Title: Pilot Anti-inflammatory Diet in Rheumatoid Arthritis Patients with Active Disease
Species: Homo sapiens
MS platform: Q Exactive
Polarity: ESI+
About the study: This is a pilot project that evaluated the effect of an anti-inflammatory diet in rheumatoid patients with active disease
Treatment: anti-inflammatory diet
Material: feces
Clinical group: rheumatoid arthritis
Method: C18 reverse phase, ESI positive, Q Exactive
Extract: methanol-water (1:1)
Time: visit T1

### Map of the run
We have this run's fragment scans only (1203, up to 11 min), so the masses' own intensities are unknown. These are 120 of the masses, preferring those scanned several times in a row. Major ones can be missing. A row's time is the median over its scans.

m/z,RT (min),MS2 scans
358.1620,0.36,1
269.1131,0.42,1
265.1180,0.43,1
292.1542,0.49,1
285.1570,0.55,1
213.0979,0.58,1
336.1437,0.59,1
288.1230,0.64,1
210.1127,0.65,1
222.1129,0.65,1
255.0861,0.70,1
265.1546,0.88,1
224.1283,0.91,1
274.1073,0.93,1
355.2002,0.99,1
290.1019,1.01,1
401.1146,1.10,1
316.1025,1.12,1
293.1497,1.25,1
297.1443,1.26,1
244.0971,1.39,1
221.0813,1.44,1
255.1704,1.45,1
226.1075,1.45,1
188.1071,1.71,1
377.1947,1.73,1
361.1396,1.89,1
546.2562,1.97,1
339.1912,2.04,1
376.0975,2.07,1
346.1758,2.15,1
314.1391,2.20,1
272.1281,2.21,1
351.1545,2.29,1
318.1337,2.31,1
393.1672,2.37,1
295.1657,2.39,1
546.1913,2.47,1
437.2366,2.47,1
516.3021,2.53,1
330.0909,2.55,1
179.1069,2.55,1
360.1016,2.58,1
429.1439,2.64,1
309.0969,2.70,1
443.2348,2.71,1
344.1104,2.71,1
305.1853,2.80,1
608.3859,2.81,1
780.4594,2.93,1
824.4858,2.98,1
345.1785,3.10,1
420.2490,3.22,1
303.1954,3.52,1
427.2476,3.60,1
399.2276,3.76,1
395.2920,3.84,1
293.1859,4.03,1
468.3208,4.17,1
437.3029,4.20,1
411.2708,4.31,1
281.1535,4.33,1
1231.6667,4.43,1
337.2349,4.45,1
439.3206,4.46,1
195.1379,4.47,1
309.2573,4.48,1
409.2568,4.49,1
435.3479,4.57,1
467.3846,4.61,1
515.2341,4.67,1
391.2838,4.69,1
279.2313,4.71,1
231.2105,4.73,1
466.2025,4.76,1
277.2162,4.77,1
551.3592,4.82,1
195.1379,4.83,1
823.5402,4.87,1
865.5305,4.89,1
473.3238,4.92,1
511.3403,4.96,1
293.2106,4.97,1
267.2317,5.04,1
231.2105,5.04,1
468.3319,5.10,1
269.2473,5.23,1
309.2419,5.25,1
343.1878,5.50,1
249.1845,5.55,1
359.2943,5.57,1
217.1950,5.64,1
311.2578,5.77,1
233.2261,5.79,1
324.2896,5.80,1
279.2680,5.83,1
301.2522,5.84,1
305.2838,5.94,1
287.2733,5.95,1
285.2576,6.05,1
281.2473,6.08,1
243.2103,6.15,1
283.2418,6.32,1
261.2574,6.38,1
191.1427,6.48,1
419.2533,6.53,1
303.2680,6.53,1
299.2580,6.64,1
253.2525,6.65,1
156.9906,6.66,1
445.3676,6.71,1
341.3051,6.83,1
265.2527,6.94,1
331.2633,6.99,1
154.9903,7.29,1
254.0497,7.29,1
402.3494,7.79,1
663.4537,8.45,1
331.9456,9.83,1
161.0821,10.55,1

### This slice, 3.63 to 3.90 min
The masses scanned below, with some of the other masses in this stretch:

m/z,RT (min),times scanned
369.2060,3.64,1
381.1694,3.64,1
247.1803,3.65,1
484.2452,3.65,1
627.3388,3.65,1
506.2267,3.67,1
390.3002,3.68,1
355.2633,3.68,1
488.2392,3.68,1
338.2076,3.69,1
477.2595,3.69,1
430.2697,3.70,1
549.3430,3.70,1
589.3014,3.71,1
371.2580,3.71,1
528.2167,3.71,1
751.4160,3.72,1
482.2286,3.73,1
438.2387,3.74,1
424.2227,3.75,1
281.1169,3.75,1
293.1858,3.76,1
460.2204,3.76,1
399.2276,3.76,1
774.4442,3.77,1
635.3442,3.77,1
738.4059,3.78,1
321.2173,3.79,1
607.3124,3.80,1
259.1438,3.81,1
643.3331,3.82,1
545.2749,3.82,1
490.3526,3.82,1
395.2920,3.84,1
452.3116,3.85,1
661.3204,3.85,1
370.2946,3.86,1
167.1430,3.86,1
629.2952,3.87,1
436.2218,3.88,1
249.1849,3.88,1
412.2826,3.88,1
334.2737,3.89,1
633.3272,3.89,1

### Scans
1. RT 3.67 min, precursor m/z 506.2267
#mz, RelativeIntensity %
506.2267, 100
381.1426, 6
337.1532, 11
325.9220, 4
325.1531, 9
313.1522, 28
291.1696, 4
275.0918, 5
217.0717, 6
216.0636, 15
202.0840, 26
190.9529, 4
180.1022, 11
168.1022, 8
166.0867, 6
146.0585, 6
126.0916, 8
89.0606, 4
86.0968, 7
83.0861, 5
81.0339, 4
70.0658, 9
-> C26H33N3NaO6+; most likely C26H33N3O6 as [M+Na]+. No structure assigned.
Assigned peaks: 506.2267 C26H33N3NaO6+ (precursor) | 381.1426 C19H22N2NaO5+ | 337.1532 C18H22N2NaO3+ | 325.1531 C17H22N2NaO3+ | 313.1522 C16H22N2NaO3+ | 291.1696 C14H24N2NaO3+ | 275.0918 C15H15O5+ | 217.0717 C9H13O6+ | 216.0636 C10H11NNaO3+ | 202.0840 C10H13NNaO2+ | 180.1022 C10H14NO2+ | 168.1022 C9H14NO2+ | 166.0867 C9H12NO2+ | 146.0585 C7H9NNaO+ | 126.0916 C7H12NO+ | 86.0968 C5H12N+ | 83.0861 C6H11+ | 81.0339 C5H5O+ | 70.0658 C4H8N+

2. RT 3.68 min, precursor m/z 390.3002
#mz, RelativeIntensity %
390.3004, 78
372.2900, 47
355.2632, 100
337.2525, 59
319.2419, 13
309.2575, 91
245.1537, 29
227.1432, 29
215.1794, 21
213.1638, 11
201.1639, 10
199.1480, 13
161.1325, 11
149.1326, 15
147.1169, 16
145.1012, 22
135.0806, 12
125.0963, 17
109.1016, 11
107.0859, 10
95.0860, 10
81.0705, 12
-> The ion is C24H40NO3+. Class: Steroids and steroid derivatives.
Assigned peaks: 390.3004 C24H40NO3+ (precursor) | 372.2900 C24H38NO2+ | 355.2632 C24H35O2+ | 337.2525 C24H33O+ | 319.2419 C24H31+ | 309.2575 C23H33+ | 245.1537 C16H21O2+ | 215.1794 C16H23+ | 213.1638 C16H21+ | 201.1639 C15H21+ | 199.1480 C15H19+ | 161.1325 C12H17+ | 149.1326 C11H17+ | 147.1169 C11H15+ | 145.1012 C11H13+ | 135.0806 C9H11O+ | 125.0963 C8H13O+ | 109.1016 C8H13+ | 107.0859 C8H11+ | 95.0860 C7H11+ | 81.0705 C6H9+

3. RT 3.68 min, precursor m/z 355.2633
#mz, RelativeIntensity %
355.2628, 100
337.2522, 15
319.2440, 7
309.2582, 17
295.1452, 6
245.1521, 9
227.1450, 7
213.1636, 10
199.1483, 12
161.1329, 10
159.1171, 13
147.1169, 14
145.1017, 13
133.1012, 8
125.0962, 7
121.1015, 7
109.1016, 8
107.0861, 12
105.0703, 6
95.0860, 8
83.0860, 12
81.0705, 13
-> Likely 12-Ketolithocholic acid, CC(CCC(=O)O)C1CCC2C3CCC4CC(O)CCC4(C)C3CC(=O)C12C or a close isomer (C24H38O4, [M+H-2H2O]+).
Assigned peaks: 355.2628 C24H35O2+ (precursor) | 337.2522 C24H33O+ | 319.2440 C24H31+ | 309.2582 C23H33+ | 213.1636 C16H21+ | 199.1483 C15H19+ | 161.1329 C12H17+ | 159.1171 C12H15+ | 147.1169 C11H15+ | 145.1017 C11H13+ | 133.1012 C10H13+ | 125.0962 C8H13O+ | 121.1015 C9H13+ | 109.1016 C8H13+ | 107.0861 C8H11+ | 105.0703 C8H9+ | 95.0860 C7H11+ | 83.0860 C6H11+ | 81.0705 C6H9+
Structure candidates for C24H38O4 [M+H-2H2O]+, most likely first: 12-Ketolithocholic acid, CC(CCC(=O)O)C1CCC2C3CCC4CC(O)CCC4(C)C3CC(=O)C12C 0.40 | CC(CC(O)C(=O)O)C1CCC2C3CCC4CCCCC4(C)C3CC(=O)C12C 0.05 | 7beta-Hydroxy-12-oxo-5beta-cholan-24-oic Acid, CC(CCC(=O)O)C1CCC2C3C(O)CC4CCCCC4(C)C3CC(=O)C12C 0.04 | 3beta-Hydroxy-11-oxo-5beta-cholan-24-oic Acid, CC(CCC(=O)O)C1CCC2C3CCC4CC(O)CCC4(C)C3C(=O)CC12C 0.04 | not listed 0.47

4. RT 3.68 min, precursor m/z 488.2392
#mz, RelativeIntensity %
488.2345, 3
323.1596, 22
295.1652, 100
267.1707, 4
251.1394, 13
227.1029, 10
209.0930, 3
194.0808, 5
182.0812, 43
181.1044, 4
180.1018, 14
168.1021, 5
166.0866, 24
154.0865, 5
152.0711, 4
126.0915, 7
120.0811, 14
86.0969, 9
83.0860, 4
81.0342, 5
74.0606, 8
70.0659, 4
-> Small ions: 154.0865 C8H12NO2+, 126.0915 C7H12NO+, 120.0811 C8H10N+, 86.0969 C5H12N+, 81.0342 C5H5O+, 74.0606 C3H8NO+. Tentative formulas, best first: C25H34N3O7+, score 0.38. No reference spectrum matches.

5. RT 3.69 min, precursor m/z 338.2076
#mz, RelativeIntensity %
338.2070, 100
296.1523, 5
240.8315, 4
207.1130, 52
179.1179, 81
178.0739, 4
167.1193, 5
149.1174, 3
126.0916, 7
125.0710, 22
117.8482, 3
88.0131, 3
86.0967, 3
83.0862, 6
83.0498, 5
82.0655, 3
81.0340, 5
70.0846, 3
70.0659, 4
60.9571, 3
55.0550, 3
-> Tentative formulas, best first: C17H28N3O4+, score 0.60. The first would be C17H27N3O4 as [M+H]+. If C17H28N3O4+: assigned product ions: 207.1130 C11H15N2O2+, 179.1179 C10H15N2O+, 126.0916 C7H12NO+, 125.0710 C6H9N2O+, 83.0862 C6H11+, 83.0498 C5H7O+, 81.0340 C5H5O+, 70.0659 C4H8N+. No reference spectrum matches.

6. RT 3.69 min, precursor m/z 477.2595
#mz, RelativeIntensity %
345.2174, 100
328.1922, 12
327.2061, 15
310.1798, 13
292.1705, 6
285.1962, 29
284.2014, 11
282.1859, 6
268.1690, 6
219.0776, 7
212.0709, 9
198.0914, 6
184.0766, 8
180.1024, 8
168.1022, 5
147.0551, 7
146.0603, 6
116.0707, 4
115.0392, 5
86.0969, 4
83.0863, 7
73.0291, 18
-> C25H37N2O7+; most likely C25H36N2O7 as [M+H]+. No structure assigned.
Assigned peaks: 345.2174 C20H29N2O3+ | 328.1922 C20H26NO3+ | 327.2061 C20H27N2O2+ | 310.1798 C20H24NO2+ | 285.1962 C18H25N2O+ | 284.2014 C19H26NO+ | 282.1859 C19H24NO+ | 219.0776 C11H11N2O3+ | 212.0709 C13H10NO2+ | 198.0914 C13H12NO+ | 184.0766 C12H10NO+ | 180.1024 C10H14NO2+ | 168.1022 C9H14NO2+ | 147.0551 C8H7N2O+ | 146.0603 C9H8NO+ | 116.0707 C5H10NO2+ | 115.0392 C5H7O3+ | 86.0969 C5H12N+ | 83.0863 C6H11+ | 73.0291 C3H5O2+

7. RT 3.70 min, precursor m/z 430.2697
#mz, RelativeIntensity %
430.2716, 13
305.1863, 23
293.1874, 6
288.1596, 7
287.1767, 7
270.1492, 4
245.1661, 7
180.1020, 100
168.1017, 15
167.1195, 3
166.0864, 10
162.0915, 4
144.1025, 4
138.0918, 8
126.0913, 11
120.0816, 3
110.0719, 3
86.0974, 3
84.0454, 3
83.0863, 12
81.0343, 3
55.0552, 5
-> The ion is C24H36N3O4+.
Assigned peaks: 430.2716 C24H36N3O4+ (precursor) | 305.1863 C17H25N2O3+ | 293.1874 C16H25N2O3+ | 288.1596 C17H22NO3+ | 287.1767 C17H23N2O2+ | 270.1492 C17H20NO2+ | 245.1661 C15H21N2O+ | 180.1020 C10H14NO2+ | 168.1017 C9H14NO2+ | 166.0864 C9H12NO2+ | 144.1025 C7H14NO2+ | 138.0918 C8H12NO+ | 126.0913 C7H12NO+ | 83.0863 C6H11+ | 55.0552 C4H7+

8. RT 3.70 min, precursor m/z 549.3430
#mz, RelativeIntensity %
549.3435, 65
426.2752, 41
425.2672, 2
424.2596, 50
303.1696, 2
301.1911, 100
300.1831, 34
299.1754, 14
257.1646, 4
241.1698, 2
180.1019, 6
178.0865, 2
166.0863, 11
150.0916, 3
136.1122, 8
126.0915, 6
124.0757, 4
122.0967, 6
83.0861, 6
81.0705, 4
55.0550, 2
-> C32H45N4O4+; most likely C32H44N4O4 as [M+H]+. No structure assigned.
Assigned peaks: 549.3435 C32H45N4O4+ (precursor) | 426.2752 C25H36N3O3+ | 424.2596 C25H34N3O3+ | 301.1911 C18H25N2O2+ | 300.1831 C18H24N2O2+• | 299.1754 C18H23N2O2+ | 257.1646 C16H21N2O+ | 180.1019 C10H14NO2+ | 166.0863 C9H12NO2+ | 136.1122 C9H14N+ | 126.0915 C7H12NO+ | 122.0967 C8H12N+ | 83.0861 C6H11+

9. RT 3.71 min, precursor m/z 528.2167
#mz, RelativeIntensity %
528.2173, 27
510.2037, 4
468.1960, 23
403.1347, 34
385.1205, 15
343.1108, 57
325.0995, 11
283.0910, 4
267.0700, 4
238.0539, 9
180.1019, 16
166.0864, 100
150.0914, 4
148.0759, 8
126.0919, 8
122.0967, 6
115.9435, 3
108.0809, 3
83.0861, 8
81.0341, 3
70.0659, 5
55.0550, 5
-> Losses from the precursor: C2H4O2 to 468.1960. Small ions: 126.0919 C7H12NO+, 122.0967 C8H12N+, 83.0861 C6H11+, 70.0659 C4H8N+, 55.0550 C4H7+. Tentative formulas, best first: C27H34N3O6S+, score 0.23. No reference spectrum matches.

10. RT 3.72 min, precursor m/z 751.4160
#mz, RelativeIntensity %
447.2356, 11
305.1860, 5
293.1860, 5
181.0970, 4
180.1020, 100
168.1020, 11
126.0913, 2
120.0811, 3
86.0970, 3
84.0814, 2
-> Tentative formulas, best first: C42H59N2O10+, score 0.15. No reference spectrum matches.

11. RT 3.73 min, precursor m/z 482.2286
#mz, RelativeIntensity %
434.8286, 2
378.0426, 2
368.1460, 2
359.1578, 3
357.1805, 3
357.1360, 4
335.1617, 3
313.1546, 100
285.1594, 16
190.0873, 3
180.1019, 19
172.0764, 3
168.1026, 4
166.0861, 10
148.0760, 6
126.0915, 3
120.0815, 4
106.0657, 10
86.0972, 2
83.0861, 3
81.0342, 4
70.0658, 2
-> Small ions: 106.0657 C7H8N+. Tentative formulas, best first: C26H32N3O6+, score 0.46. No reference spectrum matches.

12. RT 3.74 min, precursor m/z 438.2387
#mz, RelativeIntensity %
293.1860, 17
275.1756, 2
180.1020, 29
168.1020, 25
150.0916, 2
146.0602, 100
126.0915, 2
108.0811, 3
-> The ion is C25H32N3O4+.
Assigned peaks: 293.1860 C16H25N2O3+ | 180.1020 C10H14NO2+ | 168.1020 C9H14NO2+ | 146.0602 C9H8NO+

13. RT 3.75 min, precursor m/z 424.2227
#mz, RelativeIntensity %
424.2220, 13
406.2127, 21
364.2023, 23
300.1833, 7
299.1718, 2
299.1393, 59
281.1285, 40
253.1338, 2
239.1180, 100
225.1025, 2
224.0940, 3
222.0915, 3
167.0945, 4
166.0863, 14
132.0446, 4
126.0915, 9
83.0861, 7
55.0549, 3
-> C24H30N3O4+; most likely C24H29N3O4 as [M+H]+. No structure assigned.
Assigned peaks: 424.2220 C24H30N3O4+ (precursor) | 406.2127 C24H28N3O3+ | 364.2023 C22H26N3O2+ | 299.1393 C17H19N2O3+ | 281.1285 C17H17N2O2+ | 239.1180 C15H15N2O+ | 166.0863 C9H12NO2+ | 132.0446 C8H6NO+ | 126.0915 C7H12NO+ | 83.0861 C6H11+

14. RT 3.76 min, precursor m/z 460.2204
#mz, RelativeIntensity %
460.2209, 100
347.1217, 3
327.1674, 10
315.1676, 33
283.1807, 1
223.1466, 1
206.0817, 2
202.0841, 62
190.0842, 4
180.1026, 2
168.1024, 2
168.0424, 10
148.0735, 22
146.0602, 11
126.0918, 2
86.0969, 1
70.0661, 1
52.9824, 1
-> Tentative composition C25H31N3NaO4+.
Assigned peaks: 460.2209 C25H31N3NaO4+ (precursor) | 327.1674 C17H24N2NaO3+ | 315.1676 C16H24N2NaO3+ | 202.0841 C10H13NNaO2+ | 190.0842 C9H13NNaO2+ | 168.0424 C9H7NNaO+ | 148.0735 C7H11NNaO+ | 146.0602 C9H8NO+ | 126.0918 C7H12NO+

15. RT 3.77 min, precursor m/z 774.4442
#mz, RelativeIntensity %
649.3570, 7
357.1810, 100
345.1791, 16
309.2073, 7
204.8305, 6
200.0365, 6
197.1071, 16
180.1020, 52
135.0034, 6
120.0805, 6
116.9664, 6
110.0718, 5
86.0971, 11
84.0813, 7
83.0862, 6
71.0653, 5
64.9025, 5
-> Small ions: 120.0805 C8H10N+, 110.0718 C5H8N3+, 86.0971 C5H12N+, 84.0813 C5H10N+, 83.0862 C6H11+. No confident formula. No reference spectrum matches.

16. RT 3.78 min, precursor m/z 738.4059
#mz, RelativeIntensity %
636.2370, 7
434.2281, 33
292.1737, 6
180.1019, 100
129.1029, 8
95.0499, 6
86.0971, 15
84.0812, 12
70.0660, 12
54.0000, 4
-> Small ions: 129.1029 C6H13N2O+, 95.0499 C6H7O+, 86.0971 C5H12N+, 84.0812 C5H10N+, 70.0660 C4H8N+. No confident formula. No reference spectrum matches.

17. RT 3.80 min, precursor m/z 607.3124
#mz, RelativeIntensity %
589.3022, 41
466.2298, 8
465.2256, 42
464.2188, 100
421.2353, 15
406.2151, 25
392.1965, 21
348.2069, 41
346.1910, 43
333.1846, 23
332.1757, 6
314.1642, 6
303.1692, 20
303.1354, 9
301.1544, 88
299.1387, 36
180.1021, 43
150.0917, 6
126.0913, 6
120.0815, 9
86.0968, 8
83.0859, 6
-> C33H43N4O7+; most likely C33H42N4O7 as [M+H]+. No structure assigned. Class: Tetrapyrroles and derivatives.
Assigned peaks: 589.3022 C33H41N4O6+ | 465.2256 C26H31N3O5+• | 464.2188 C26H30N3O5+ | 421.2353 C22H33N2O6+ | 392.1965 C23H26N3O3+ | 348.2069 C22H26N3O+ | 346.1910 C22H24N3O+ | 332.1757 C21H22N3O+ | 303.1354 C16H19N2O4+ | 301.1544 C17H21N2O3+ | 299.1387 C17H19N2O3+ | 180.1021 C10H14NO2+ | 150.0917 C9H12NO+ | 126.0913 C7H12NO+ | 120.0815 C8H10N+ | 86.0968 C5H12N+ | 83.0859 C6H11+

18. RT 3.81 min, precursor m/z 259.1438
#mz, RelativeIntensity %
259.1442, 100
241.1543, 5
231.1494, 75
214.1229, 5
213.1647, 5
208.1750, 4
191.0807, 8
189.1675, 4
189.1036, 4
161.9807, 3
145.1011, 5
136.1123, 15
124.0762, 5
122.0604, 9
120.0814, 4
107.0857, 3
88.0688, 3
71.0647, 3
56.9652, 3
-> C15H19N2O2+; most likely C15H18N2O2 as [M+H]+. No structure assigned.
Assigned peaks: 259.1442 C15H19N2O2+ (precursor) | 231.1494 C14H19N2O+ | 214.1229 C14H16NO+ | 189.1036 C11H13N2O+ | 145.1011 C11H13+ | 136.1123 C9H14N+ | 124.0762 C7H10NO+ | 122.0604 C7H8NO+ | 120.0814 C8H10N+ | 107.0857 C8H11+
Structure candidates for C15H18N2O2 [M+H]+, most likely first: CCC1=C(C)C(=O)NC1=Cc1[nH]c(C=O)c(C)c1C 0.33 | not listed 0.67

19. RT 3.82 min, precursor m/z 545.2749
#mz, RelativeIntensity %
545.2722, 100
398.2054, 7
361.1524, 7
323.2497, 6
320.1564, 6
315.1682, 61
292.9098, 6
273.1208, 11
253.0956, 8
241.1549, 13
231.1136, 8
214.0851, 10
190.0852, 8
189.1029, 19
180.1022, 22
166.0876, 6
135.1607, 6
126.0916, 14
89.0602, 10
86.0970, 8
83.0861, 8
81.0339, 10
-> Small ions: 126.0916 C7H12NO+, 89.0602 C4H9O2+, 86.0970 C5H12N+, 83.0861 C6H11+, 81.0339 C5H5O+. No confident formula. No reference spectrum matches.

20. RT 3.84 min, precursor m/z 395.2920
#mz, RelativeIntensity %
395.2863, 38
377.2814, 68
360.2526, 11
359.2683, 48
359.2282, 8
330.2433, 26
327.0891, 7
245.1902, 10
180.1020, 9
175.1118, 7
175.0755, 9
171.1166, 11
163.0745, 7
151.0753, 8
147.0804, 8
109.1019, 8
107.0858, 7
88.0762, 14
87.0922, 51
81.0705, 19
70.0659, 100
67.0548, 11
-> C22H39N2O4+; most likely C22H38N2O4 as [M+H]+. No structure assigned.
Assigned peaks: 377.2814 C22H37N2O3+ | 360.2526 C22H34NO3+ | 330.2433 C21H32NO2+ | 245.1902 C17H25O+ | 180.1020 C10H14NO2+ | 175.1118 C12H15O+ | 175.0755 C11H11O2+ | 171.1166 C13H15+ | 151.0753 C9H11O2+ | 147.0804 C10H11O+ | 109.1019 C8H13+ | 107.0858 C8H11+ | 88.0762 C4H10NO+ | 87.0922 C4H11N2+ | 81.0705 C6H9+ | 70.0659 C4H8N+ | 67.0548 C5H7+

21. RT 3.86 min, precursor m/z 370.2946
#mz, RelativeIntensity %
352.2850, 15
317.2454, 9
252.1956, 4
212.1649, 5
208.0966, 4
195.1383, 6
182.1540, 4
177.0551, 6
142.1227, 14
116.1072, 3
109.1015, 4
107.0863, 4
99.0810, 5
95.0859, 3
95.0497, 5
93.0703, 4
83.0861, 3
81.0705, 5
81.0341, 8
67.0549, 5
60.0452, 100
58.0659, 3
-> The ion is C21H40NO4+.
Assigned peaks: 352.2850 C21H38NO3+ | 212.1649 C12H22NO2+ | 195.1383 C12H19O2+ | 142.1227 C8H16NO+ | 99.0810 C6H11O+ | 95.0497 C6H7O+ | 81.0705 C6H9+ | 81.0341 C5H5O+ | 67.0549 C5H7+ | 60.0452 C2H6NO+

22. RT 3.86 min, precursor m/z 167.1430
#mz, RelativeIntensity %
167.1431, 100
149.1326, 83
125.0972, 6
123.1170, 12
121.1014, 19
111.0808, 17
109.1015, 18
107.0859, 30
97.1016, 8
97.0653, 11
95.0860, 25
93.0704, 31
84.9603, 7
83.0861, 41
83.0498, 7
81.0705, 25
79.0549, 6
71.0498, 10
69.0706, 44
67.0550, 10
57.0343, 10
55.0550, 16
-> The ion is C11H19O+.
Assigned peaks: 167.1431 C11H19O+ (precursor) | 149.1326 C11H17+ | 125.0972 C8H13O+ | 123.1170 C9H15+ | 121.1014 C9H13+ | 111.0808 C7H11O+ | 109.1015 C8H13+ | 107.0859 C8H11+ | 97.1016 C7H13+ | 97.0653 C6H9O+ | 95.0860 C7H11+ | 93.0704 C7H9+ | 83.0861 C6H11+ | 83.0498 C5H7O+ | 81.0705 C6H9+ | 79.0549 C6H7+ | 71.0498 C4H7O+ | 69.0706 C5H9+ | 67.0550 C5H7+ | 57.0343 C3H5O+ | 55.0550 C4H7+

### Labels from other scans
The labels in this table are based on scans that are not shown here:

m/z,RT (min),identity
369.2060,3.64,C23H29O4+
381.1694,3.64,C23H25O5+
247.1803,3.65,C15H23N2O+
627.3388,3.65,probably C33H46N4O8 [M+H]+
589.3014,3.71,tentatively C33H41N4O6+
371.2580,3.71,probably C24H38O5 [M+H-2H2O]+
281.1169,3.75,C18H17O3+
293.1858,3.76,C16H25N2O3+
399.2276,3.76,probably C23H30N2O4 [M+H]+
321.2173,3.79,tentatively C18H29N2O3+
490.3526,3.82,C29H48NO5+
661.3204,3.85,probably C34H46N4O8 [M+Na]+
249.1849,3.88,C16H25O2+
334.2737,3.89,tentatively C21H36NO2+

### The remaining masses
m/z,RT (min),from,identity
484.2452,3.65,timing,probably [M+H]+ of the molecule that gives 506.2267 (C26H33N3O6)
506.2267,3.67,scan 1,probably C26H33N3O6 [M+Na]+
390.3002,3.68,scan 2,C24H40NO3+
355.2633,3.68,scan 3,"likely 12-Ketolithocholic acid or an isomer, C24H38O4 [M+H-2H2O]+"
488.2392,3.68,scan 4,unknown
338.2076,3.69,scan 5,unknown
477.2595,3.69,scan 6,probably C25H36N2O7 [M+H]+
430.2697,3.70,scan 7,C24H36N3O4+
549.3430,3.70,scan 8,probably C32H44N4O4 [M+H]+
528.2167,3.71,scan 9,unknown
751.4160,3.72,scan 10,unknown
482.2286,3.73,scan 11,unknown
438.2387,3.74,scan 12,C25H32N3O4+
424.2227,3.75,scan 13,probably C24H29N3O4 [M+H]+
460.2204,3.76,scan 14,tentatively C25H31N3NaO4+
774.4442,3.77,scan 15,unknown
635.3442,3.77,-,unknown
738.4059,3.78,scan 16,unknown
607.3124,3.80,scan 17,probably C33H42N4O7 [M+H]+
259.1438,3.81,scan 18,probably C15H18N2O2 [M+H]+
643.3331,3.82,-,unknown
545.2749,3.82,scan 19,unknown
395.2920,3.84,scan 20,probably C22H38N2O4 [M+H]+
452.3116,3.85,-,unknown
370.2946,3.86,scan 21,C21H40NO4+
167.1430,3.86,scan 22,C11H19O+
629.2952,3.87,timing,probably [M+Na]+ of the molecule that gives 607.3124 (C33H42N4O7)
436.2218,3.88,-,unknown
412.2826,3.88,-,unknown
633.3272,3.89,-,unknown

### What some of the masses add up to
- At 3.67 min, 2 masses probably come from one molecule, C26H33N3O6: 506.2267 [M+Na]+ and 484.2452 [M+H]+.
- At 3.80 min, 2 masses probably come from one molecule, C33H42N4O7: 607.3124 [M+H]+ and 629.2952 [M+Na]+.